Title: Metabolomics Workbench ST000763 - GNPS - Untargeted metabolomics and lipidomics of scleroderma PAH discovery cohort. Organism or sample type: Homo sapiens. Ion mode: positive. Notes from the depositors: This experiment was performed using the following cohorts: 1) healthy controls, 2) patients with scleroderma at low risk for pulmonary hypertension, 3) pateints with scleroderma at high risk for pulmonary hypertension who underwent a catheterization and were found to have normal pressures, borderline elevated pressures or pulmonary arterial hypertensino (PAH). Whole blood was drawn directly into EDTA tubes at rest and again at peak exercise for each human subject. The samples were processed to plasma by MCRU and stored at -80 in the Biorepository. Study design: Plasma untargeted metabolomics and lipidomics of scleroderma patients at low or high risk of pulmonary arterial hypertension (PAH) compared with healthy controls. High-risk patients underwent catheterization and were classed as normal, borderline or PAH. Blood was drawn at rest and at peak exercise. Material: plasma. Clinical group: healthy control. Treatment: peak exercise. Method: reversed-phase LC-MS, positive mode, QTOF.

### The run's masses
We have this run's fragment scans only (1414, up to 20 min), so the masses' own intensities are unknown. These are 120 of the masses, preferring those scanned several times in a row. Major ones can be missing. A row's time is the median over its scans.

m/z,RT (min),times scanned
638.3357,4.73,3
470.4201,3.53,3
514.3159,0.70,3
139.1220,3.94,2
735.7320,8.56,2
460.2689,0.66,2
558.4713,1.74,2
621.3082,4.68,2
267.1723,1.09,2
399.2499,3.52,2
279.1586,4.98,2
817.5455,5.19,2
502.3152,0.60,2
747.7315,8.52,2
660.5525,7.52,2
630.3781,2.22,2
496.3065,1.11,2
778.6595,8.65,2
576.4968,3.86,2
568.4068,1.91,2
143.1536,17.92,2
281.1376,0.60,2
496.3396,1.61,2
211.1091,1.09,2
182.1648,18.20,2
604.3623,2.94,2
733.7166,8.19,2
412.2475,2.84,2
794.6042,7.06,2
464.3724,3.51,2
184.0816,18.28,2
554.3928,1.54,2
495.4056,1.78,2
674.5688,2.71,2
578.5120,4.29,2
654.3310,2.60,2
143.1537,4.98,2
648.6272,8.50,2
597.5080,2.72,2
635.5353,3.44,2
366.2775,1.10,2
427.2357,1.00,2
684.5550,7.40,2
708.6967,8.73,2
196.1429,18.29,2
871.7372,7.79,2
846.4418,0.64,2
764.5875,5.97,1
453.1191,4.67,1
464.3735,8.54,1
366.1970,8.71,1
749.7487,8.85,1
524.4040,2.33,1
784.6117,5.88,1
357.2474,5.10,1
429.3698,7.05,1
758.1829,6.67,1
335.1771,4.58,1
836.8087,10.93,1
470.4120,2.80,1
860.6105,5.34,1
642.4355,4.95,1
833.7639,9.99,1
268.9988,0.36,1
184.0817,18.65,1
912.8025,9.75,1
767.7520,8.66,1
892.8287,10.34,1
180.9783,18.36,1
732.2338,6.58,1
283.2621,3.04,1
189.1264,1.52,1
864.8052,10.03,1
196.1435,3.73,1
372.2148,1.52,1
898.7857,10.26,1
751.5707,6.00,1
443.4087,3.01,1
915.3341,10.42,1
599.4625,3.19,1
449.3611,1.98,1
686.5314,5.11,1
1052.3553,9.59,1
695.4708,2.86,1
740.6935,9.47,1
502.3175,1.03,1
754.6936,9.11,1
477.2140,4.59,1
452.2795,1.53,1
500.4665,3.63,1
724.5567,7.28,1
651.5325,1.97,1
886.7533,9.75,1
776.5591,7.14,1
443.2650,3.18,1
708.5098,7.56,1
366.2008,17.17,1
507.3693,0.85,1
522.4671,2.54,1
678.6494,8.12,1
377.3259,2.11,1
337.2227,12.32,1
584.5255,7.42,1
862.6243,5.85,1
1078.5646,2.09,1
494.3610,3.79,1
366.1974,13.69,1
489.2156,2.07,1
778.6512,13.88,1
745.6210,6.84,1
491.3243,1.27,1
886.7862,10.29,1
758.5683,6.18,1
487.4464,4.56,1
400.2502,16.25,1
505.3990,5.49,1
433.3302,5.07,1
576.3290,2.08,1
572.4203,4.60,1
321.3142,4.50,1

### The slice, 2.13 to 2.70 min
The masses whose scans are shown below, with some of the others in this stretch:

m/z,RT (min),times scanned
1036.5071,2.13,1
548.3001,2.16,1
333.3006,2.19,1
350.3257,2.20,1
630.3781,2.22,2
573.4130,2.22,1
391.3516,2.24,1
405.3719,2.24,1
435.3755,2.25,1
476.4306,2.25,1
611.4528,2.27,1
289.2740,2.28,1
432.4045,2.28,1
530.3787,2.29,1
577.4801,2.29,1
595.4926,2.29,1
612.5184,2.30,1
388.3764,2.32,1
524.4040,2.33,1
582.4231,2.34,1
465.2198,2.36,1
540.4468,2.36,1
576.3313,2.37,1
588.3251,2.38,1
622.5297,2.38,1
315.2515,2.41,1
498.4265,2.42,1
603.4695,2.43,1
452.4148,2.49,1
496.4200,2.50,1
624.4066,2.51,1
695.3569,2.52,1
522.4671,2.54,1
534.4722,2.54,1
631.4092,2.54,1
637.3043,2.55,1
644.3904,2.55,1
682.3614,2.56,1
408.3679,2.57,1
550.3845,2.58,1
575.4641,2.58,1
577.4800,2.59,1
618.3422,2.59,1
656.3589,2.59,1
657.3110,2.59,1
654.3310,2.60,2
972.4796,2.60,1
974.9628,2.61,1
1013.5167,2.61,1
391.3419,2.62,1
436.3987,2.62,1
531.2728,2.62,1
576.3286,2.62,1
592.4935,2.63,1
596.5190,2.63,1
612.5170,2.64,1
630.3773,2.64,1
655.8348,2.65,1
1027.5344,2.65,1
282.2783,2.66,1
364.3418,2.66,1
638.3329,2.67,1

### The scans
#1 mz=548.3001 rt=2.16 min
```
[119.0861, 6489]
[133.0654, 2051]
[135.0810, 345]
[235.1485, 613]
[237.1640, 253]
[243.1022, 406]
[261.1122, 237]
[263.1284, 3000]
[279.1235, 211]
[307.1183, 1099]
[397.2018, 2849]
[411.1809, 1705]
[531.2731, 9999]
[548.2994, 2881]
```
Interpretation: C33H42NO6+; most likely C33H38O6 as [M+NH4]+. No structure assigned. Confidence 0.90.
Peak assignments:
- 119.0861 C9H11+
- 133.0654 C9H9O+
- 235.1485 C18H19+
- 243.1022 C15H15O3+
- 263.1284 C15H19O4+
- 307.1183 C16H19O6+
- 397.2018 C24H29O5+
- 411.1809 C24H27O6+
- 531.2731 C33H39O6+ (NH3 lost)
- 548.2994 C33H42NO6+ (precursor)

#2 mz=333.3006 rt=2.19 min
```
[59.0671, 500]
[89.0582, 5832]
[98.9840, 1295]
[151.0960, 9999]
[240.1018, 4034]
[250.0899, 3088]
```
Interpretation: Composition C19H41O4+; not identified further. A better scan would help confirm this.

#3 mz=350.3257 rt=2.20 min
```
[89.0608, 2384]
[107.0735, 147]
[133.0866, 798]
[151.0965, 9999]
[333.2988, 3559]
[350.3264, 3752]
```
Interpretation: Tentatively 2-[2-(2-tridecoxyethoxy)ethoxy]ethanol, CCCCCCCCCCCCCOCCOCCOCCO or a related isomer (C19H40O4, [M+NH4]+). Confidence 0.51. Likely class: Organooxygen compounds.
Peak assignments:
- 151.0965 C6H15O4+
- 333.2988 C19H41O4+ (NH3 lost)
- 350.3264 C19H44NO4+ (precursor)

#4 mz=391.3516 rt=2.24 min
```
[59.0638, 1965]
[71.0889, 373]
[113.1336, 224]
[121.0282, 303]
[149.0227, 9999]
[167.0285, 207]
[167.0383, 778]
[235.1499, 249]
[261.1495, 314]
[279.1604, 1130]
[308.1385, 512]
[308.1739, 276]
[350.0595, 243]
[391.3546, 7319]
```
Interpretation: Tentative composition C21H47N2O4+. Another ion of the same compound would help confirm this.

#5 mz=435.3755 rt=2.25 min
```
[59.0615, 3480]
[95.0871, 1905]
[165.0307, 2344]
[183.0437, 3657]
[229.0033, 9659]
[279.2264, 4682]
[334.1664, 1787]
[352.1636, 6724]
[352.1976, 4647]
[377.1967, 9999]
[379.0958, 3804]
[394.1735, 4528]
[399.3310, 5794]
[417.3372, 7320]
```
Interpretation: Small ions: 59.0615 C2H7N2+. No confident formula. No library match.

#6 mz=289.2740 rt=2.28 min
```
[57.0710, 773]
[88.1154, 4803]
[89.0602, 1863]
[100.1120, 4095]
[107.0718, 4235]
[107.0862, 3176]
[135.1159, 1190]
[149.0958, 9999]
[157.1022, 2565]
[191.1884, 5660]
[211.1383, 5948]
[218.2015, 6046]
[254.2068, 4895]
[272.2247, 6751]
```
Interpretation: Tentative composition C17H37O3+. A better scan would help confirm this.

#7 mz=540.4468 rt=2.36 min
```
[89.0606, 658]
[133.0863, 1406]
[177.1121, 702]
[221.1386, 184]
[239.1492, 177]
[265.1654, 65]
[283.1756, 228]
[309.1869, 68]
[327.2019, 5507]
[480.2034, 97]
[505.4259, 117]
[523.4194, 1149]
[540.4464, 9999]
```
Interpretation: C28H62NO8+; most likely C28H58O8 as [M+NH4]+. No structure assigned. Confidence 0.87.
Peak assignments:
- 283.1756 C12H27O7+
- 327.2019 C14H31O8+
- 523.4194 C28H59O8+ (NH3 lost)
- 540.4464 C28H62NO8+ (precursor)
Chance of each structure for C28H58O8 [M+NH4]+:
- 0.26 CCCCCCCCCCCCCCOCCOCCOCCOCCOCCOCCOCCO
- 0.06 CCCCCCCCCCCCC(C)OCCOCCOCCOCCOCCOCCOCCO (in silico)
- 0.68 none of these

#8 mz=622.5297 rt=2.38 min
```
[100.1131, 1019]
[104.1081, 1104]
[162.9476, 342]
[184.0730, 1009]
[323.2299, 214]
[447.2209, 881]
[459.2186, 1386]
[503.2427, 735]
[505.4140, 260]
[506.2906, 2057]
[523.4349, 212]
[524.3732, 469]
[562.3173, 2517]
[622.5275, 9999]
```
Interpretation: Small ions: 104.1081 C5H14NO+, 100.1131 C6H14N+. No confident formula. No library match.

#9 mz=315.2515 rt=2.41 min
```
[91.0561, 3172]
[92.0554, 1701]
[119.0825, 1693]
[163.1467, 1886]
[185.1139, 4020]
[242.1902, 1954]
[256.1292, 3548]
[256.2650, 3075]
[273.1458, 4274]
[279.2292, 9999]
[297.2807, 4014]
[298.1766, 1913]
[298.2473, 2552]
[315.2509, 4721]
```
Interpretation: Tentative composition C18H35O4+. A better scan would help confirm this.

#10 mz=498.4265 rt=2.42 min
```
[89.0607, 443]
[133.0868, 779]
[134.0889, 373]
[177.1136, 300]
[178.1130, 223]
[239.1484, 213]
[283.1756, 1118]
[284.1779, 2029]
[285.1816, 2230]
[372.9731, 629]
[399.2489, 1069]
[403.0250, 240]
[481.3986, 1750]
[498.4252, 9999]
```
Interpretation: Neutral losses: NH3 to 481.3986. Small ions: 133.0868 C6H13O3+, 89.0607 C4H9O2+. No confident formula. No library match.

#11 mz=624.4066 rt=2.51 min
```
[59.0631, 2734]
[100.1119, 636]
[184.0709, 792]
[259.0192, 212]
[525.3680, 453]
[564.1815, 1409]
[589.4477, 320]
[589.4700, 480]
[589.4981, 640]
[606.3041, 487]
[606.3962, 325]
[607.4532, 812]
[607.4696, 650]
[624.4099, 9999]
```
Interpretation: Neutral losses: H2O to 606.3962. Small ions: 100.1119 C6H14N+. No confident formula. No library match.

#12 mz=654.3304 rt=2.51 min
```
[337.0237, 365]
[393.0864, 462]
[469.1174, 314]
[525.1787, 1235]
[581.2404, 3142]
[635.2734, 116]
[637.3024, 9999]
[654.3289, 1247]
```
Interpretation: Tentatively CC(C)(C)c1ccc(OP2(=O)OCC3(CO2)COP(=O)(Oc2ccc(C(C)(C)C)cc2C(C)(C)C)OC3)c(C(C)(C)C)c1 (C33H50O8P2, [M+NH4]+). Confidence 0.63.
Peak assignments:
- 393.0864 C15H23O8P2+
- 525.1787 C25H35O8P2+
- 581.2404 C29H43O8P2+ (C4H11N lost)
- 637.3024 C33H51O8P2+ (NH3 lost)
- 654.3289 C33H54NO8P2+ (precursor)
Chance of each structure for C33H50O8P2 [M+NH4]+:
- 0.63 CC(C)(C)c1ccc(OP2(=O)OCC3(CO2)COP(=O)(Oc2ccc(C(C)(C)C)cc2C(C)(C)C)OC3)c(C(C)(C)C)c1
- 0.37 none of these

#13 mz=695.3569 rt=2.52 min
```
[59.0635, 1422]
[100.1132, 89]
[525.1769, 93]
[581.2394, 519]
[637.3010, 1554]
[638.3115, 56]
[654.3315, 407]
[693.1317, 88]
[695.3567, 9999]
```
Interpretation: Tentative composition C35H57N2O8P2+. Another ion of the same compound would help confirm this.

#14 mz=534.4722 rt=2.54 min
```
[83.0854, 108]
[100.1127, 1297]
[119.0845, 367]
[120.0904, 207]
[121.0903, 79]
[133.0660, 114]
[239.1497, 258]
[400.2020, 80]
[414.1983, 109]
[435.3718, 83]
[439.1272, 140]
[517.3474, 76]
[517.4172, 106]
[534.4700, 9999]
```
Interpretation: Small ions: 100.1127 C6H14N+, 83.0854 C6H11+. Ranked ion formulas (unconfirmed): C30H64NO6+ 0.19. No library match.

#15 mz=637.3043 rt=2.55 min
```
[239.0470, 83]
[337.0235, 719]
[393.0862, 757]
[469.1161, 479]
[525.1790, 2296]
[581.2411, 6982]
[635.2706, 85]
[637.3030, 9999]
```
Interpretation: Comes out with scan 12, and the two masses fit one molecule, C33H50O8P2, as [M+NH4]+ there and [M+H]+ here. That would make the ion C33H51O8P2+.
Peak assignments:
- 337.0235 C11H15O8P2+
- 393.0862 C15H23O8P2+
- 469.1161 C21H27O8P2+
- 525.1790 C25H35O8P2+
- 581.2411 C29H43O8P2+ (C4H8 lost)
- 637.3030 C33H51O8P2+ (precursor)

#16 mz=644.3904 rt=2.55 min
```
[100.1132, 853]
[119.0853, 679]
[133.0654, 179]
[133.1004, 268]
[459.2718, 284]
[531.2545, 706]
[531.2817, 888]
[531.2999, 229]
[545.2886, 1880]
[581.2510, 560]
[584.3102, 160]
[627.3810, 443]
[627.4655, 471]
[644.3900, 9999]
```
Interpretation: Tentative composition C31H60NNaO9P+. Another ion of the same compound would help confirm this. Confidence 0.75.
Peak assignments:
- 100.1132 C6H14N+
- 119.0853 C9H11+
- 133.0654 C9H9O+
- 133.1004 C10H13+
- 459.2718 C20H44O9P+
- 644.3900 C31H60NNaO9P+ (precursor)

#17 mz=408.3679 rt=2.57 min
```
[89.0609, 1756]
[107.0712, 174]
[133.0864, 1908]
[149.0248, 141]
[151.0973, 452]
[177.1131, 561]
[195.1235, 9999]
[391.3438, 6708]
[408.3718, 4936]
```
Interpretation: Tentatively 2-[2-[2-(2-tetradecoxyethoxy)ethoxy]ethoxy]ethanol, CCCCCCCCCCCCCCOCCOCCOCCOCCO or a related isomer (C22H46O5, [M+NH4]+). Confidence 0.51. Likely class: Organooxygen compounds.
Peak assignments:
- 151.0973 C6H15O4+
- 195.1235 C8H19O5+
- 391.3438 C22H47O5+ (NH3 lost)
- 408.3718 C22H50NO5+ (precursor)

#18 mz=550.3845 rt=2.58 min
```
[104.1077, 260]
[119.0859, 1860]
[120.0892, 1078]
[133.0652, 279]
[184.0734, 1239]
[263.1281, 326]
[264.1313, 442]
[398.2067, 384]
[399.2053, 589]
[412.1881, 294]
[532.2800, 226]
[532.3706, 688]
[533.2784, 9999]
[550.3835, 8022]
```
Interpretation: Composition C28H57NO7P+; not identified further.

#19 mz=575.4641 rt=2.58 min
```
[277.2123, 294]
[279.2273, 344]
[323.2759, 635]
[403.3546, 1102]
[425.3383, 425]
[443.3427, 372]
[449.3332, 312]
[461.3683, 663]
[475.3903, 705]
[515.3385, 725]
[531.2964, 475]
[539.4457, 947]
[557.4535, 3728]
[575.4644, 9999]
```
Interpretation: Tentative composition C36H63O5+. A better scan would help confirm this.

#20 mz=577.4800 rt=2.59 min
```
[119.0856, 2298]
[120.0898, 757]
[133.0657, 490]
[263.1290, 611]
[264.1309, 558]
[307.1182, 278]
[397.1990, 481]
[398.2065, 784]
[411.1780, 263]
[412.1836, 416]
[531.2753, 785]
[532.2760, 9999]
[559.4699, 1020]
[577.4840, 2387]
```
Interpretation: Neutral losses: H2O to 559.4699. Small ions: 119.0856 C9H11+. No confident formula. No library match.

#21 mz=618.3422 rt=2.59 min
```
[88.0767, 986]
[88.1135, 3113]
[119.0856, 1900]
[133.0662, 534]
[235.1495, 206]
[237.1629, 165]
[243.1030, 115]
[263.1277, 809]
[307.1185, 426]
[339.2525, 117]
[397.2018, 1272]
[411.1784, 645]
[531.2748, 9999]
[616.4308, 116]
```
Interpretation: Small ions: 119.0856 C9H11+, 88.0767 C4H10NO+. No confident formula. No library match.

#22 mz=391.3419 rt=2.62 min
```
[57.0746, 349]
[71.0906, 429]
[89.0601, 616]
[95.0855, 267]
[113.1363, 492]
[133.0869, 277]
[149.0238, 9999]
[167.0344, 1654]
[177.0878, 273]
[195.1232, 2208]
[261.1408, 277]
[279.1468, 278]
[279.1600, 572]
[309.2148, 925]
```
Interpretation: Appears at about the same time as scan 17, and the two masses fit one molecule, C22H46O5, as [M+NH4]+ there and [M+H]+ here. The ion is then C22H47O5+.

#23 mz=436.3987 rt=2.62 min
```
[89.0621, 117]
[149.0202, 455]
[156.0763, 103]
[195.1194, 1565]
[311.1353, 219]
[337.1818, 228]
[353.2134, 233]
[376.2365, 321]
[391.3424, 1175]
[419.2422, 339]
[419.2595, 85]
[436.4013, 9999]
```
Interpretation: Tentative composition C24H54NO5+.

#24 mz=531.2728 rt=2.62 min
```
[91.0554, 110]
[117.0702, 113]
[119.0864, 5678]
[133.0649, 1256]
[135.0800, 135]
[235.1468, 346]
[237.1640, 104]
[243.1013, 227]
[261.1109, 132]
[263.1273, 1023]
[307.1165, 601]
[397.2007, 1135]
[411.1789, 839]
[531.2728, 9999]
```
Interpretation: Tentative composition C33H39O6+. Another ion of the same compound would help confirm this. Confidence 0.59.
Peak assignments:
- 119.0864 C9H11+
- 133.0649 C9H9O+
- 263.1273 C15H19O4+
- 307.1165 C16H19O6+
- 397.2007 C24H29O5+
- 411.1789 C24H27O6+
- 531.2728 C33H39O6+ (precursor)

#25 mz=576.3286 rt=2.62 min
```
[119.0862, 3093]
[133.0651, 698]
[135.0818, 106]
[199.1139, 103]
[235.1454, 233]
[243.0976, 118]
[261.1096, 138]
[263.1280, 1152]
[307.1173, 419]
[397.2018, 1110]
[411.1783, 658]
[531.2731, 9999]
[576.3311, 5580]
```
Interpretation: Neutral losses: C2H7N to 531.2731. Small ions: 119.0862 C9H11+. Ranked ion formulas (unconfirmed): C28H51NO9P+ 0.34. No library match.

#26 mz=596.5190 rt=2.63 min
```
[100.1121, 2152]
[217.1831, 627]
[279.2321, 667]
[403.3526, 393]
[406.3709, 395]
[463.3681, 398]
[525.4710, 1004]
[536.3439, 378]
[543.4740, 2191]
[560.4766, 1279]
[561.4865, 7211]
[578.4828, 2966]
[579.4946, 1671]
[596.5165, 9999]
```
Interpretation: Neutral losses: NH3 to 579.4946. Small ions: 100.1121 C6H14N+. No confident formula. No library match.

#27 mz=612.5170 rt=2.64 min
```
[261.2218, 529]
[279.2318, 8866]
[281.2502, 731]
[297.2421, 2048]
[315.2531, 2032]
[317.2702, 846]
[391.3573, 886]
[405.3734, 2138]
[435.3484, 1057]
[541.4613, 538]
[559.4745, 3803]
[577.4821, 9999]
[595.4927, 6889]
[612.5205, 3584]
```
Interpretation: C36H70NO6+; most likely C36H66O6 as [M+NH4]+. No structure assigned. Confidence 0.84.
Peak assignments:
- 261.2218 C18H29O+
- 279.2318 C18H31O2+
- 297.2421 C18H33O3+
- 315.2531 C18H35O4+
- 317.2702 C18H37O4+
- 391.3573 C26H47O2+
- 405.3734 C27H49O2+
- 541.4613 C36H61O3+
- 559.4745 C36H63O4+ (2 H2O + NH3 lost)
- 577.4821 C36H65O5+ (H2O + NH3 lost)
- 595.4927 C36H67O6+ (NH3 lost)
- 612.5205 C36H70NO6+ (precursor)

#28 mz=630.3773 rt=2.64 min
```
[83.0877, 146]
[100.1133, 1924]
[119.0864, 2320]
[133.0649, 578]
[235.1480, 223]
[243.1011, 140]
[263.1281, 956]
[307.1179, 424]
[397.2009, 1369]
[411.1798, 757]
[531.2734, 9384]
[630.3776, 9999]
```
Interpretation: Small ions: 119.0864 C9H11+, 100.1133 C6H14N+. Ranked ion formulas (unconfirmed): C32H57NO9P+ 0.26; C39H52NO6+ 0.11. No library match.

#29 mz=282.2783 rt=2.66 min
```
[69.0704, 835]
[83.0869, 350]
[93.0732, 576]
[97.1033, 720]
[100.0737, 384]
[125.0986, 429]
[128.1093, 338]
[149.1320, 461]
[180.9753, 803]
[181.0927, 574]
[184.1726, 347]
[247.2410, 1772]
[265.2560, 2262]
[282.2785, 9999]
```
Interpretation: Composition C18H36NO+; not identified further.

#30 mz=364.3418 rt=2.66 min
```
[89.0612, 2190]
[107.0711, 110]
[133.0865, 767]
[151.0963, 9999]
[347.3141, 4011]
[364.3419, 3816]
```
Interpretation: Likely 2-[2-(2-tetradecoxyethoxy)ethoxy]ethanol, CCCCCCCCCCCCCCOCCOCCOCCO or a close isomer (C20H42O4, [M+NH4]+). Confidence 0.72. Likely class: Organooxygen compounds.
Peak assignments:
- 151.0963 C6H15O4+
- 347.3141 C20H43O4+ (NH3 lost)
- 364.3419 C20H46NO4+ (precursor)

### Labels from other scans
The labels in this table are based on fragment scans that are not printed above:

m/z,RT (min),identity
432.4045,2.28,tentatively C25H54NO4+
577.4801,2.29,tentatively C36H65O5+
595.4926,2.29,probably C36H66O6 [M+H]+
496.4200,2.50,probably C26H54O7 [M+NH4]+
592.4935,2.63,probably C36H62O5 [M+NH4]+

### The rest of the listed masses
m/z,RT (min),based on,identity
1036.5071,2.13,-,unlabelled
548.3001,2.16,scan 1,probably C33H38O6 [M+NH4]+
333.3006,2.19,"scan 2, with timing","probably [M+H]+ of the molecule that gives 350.3257 (tentatively 2-[2-(2-tridecoxyethoxy)ethoxy]ethanol or an isomer), usually a lab contaminant"
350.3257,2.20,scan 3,"tentatively 2-[2-(2-tridecoxyethoxy)ethoxy]ethanol or an isomer, C19H40O4 [M+NH4]+, usually a lab contaminant"
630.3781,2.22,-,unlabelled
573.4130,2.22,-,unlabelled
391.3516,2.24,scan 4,tentatively C21H47N2O4+
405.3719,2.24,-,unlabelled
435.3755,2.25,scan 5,unlabelled
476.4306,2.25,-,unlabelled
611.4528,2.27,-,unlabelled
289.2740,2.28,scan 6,tentatively C17H37O3+
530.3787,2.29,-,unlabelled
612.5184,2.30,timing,probably [M+NH4]+ of the molecule that gives 595.4926 (C36H66O6)
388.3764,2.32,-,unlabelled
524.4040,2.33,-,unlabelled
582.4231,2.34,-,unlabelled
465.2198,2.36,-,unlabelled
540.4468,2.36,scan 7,probably C28H58O8 [M+NH4]+
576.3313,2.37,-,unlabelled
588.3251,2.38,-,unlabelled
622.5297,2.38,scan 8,unlabelled
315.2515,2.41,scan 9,tentatively C18H35O4+
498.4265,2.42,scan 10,unlabelled
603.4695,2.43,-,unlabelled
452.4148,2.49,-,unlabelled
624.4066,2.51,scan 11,unlabelled
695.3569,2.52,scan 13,tentatively C35H57N2O8P2+
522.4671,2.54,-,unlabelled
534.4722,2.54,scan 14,unlabelled
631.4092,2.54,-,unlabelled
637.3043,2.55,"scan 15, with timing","probably [M+H]+ of the molecule that gives 654.3310 (C33H50O8P2), usually a lab contaminant"
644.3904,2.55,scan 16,tentatively C31H60NNaO9P+
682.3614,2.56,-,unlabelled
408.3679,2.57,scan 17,"tentatively 2-[2-[2-(2-tetradecoxyethoxy)ethoxy]ethoxy]ethanol or an isomer, C22H46O5 [M+NH4]+, usually a lab contaminant"
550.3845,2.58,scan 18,probably C28H57NO7P+
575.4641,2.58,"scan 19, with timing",probably [M+H]+ of the molecule that gives 592.4935 (C36H62O5)
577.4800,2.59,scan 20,unlabelled
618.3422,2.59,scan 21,unlabelled
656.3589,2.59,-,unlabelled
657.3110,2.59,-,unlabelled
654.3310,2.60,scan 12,"tentatively CC(C)(C)c1ccc(OP2(=O)OCC3(CO2)COP(=O)(Oc2ccc(C(C)(C)C)cc2C(C)(C)C)OC3)c(C(C)(C)C)c1, C33H50O8P2 [M+NH4]+, usually a lab contaminant"
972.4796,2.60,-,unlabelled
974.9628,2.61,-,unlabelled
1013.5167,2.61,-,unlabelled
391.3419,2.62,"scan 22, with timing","probably [M+H]+ of the molecule that gives 408.3679 (C22H46O5), usually a lab contaminant"
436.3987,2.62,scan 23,tentatively C24H54NO5+
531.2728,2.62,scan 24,tentatively C33H39O6+
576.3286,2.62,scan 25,unlabelled
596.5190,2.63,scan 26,unlabelled
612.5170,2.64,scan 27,probably C36H66O6 [M+NH4]+
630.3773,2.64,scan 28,unlabelled
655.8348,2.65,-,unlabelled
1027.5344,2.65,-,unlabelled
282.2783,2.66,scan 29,probably C18H36NO+
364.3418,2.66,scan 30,"likely 2-[2-(2-tetradecoxyethoxy)ethoxy]ethanol or an isomer, C20H42O4 [M+NH4]+, usually a lab contaminant"
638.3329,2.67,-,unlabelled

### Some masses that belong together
- At 2.20 min, 2 masses probably come from one molecule, tentatively 2-[2-(2-tridecoxyethoxy)ethoxy]ethanol or an isomer (C19H40O4), usually a lab contaminant: 350.3257 [M+NH4]+ and 333.3006 [M+H]+.
- At 2.29 min, 2 masses probably come from one molecule, C36H66O6: 595.4926 [M+H]+ and 612.5184 [M+NH4]+.
- At 2.57 min, 2 masses probably come from one molecule, tentatively 2-[2-[2-(2-tetradecoxyethoxy)ethoxy]ethoxy]ethanol or an isomer (C22H46O5), usually a lab contaminant: 408.3679 [M+NH4]+ and 391.3419 [M+H]+.
- At 2.60 min, 2 masses probably come from one molecule, tentatively CC(C)(C)c1ccc(OP2(=O)OCC3(CO2)COP(=O)(Oc2ccc(C(C)(C)C)cc2C(C)(C)C)OC3)c(C(C)(C)C)c1 (C33H50O8P2), usually a lab contaminant: 654.3310 [M+NH4]+ and 637.3043 [M+H]+.
- At 2.63 min, 2 masses probably come from one molecule, C36H62O5: 592.4935 [M+NH4]+ and 575.4641 [M+H]+.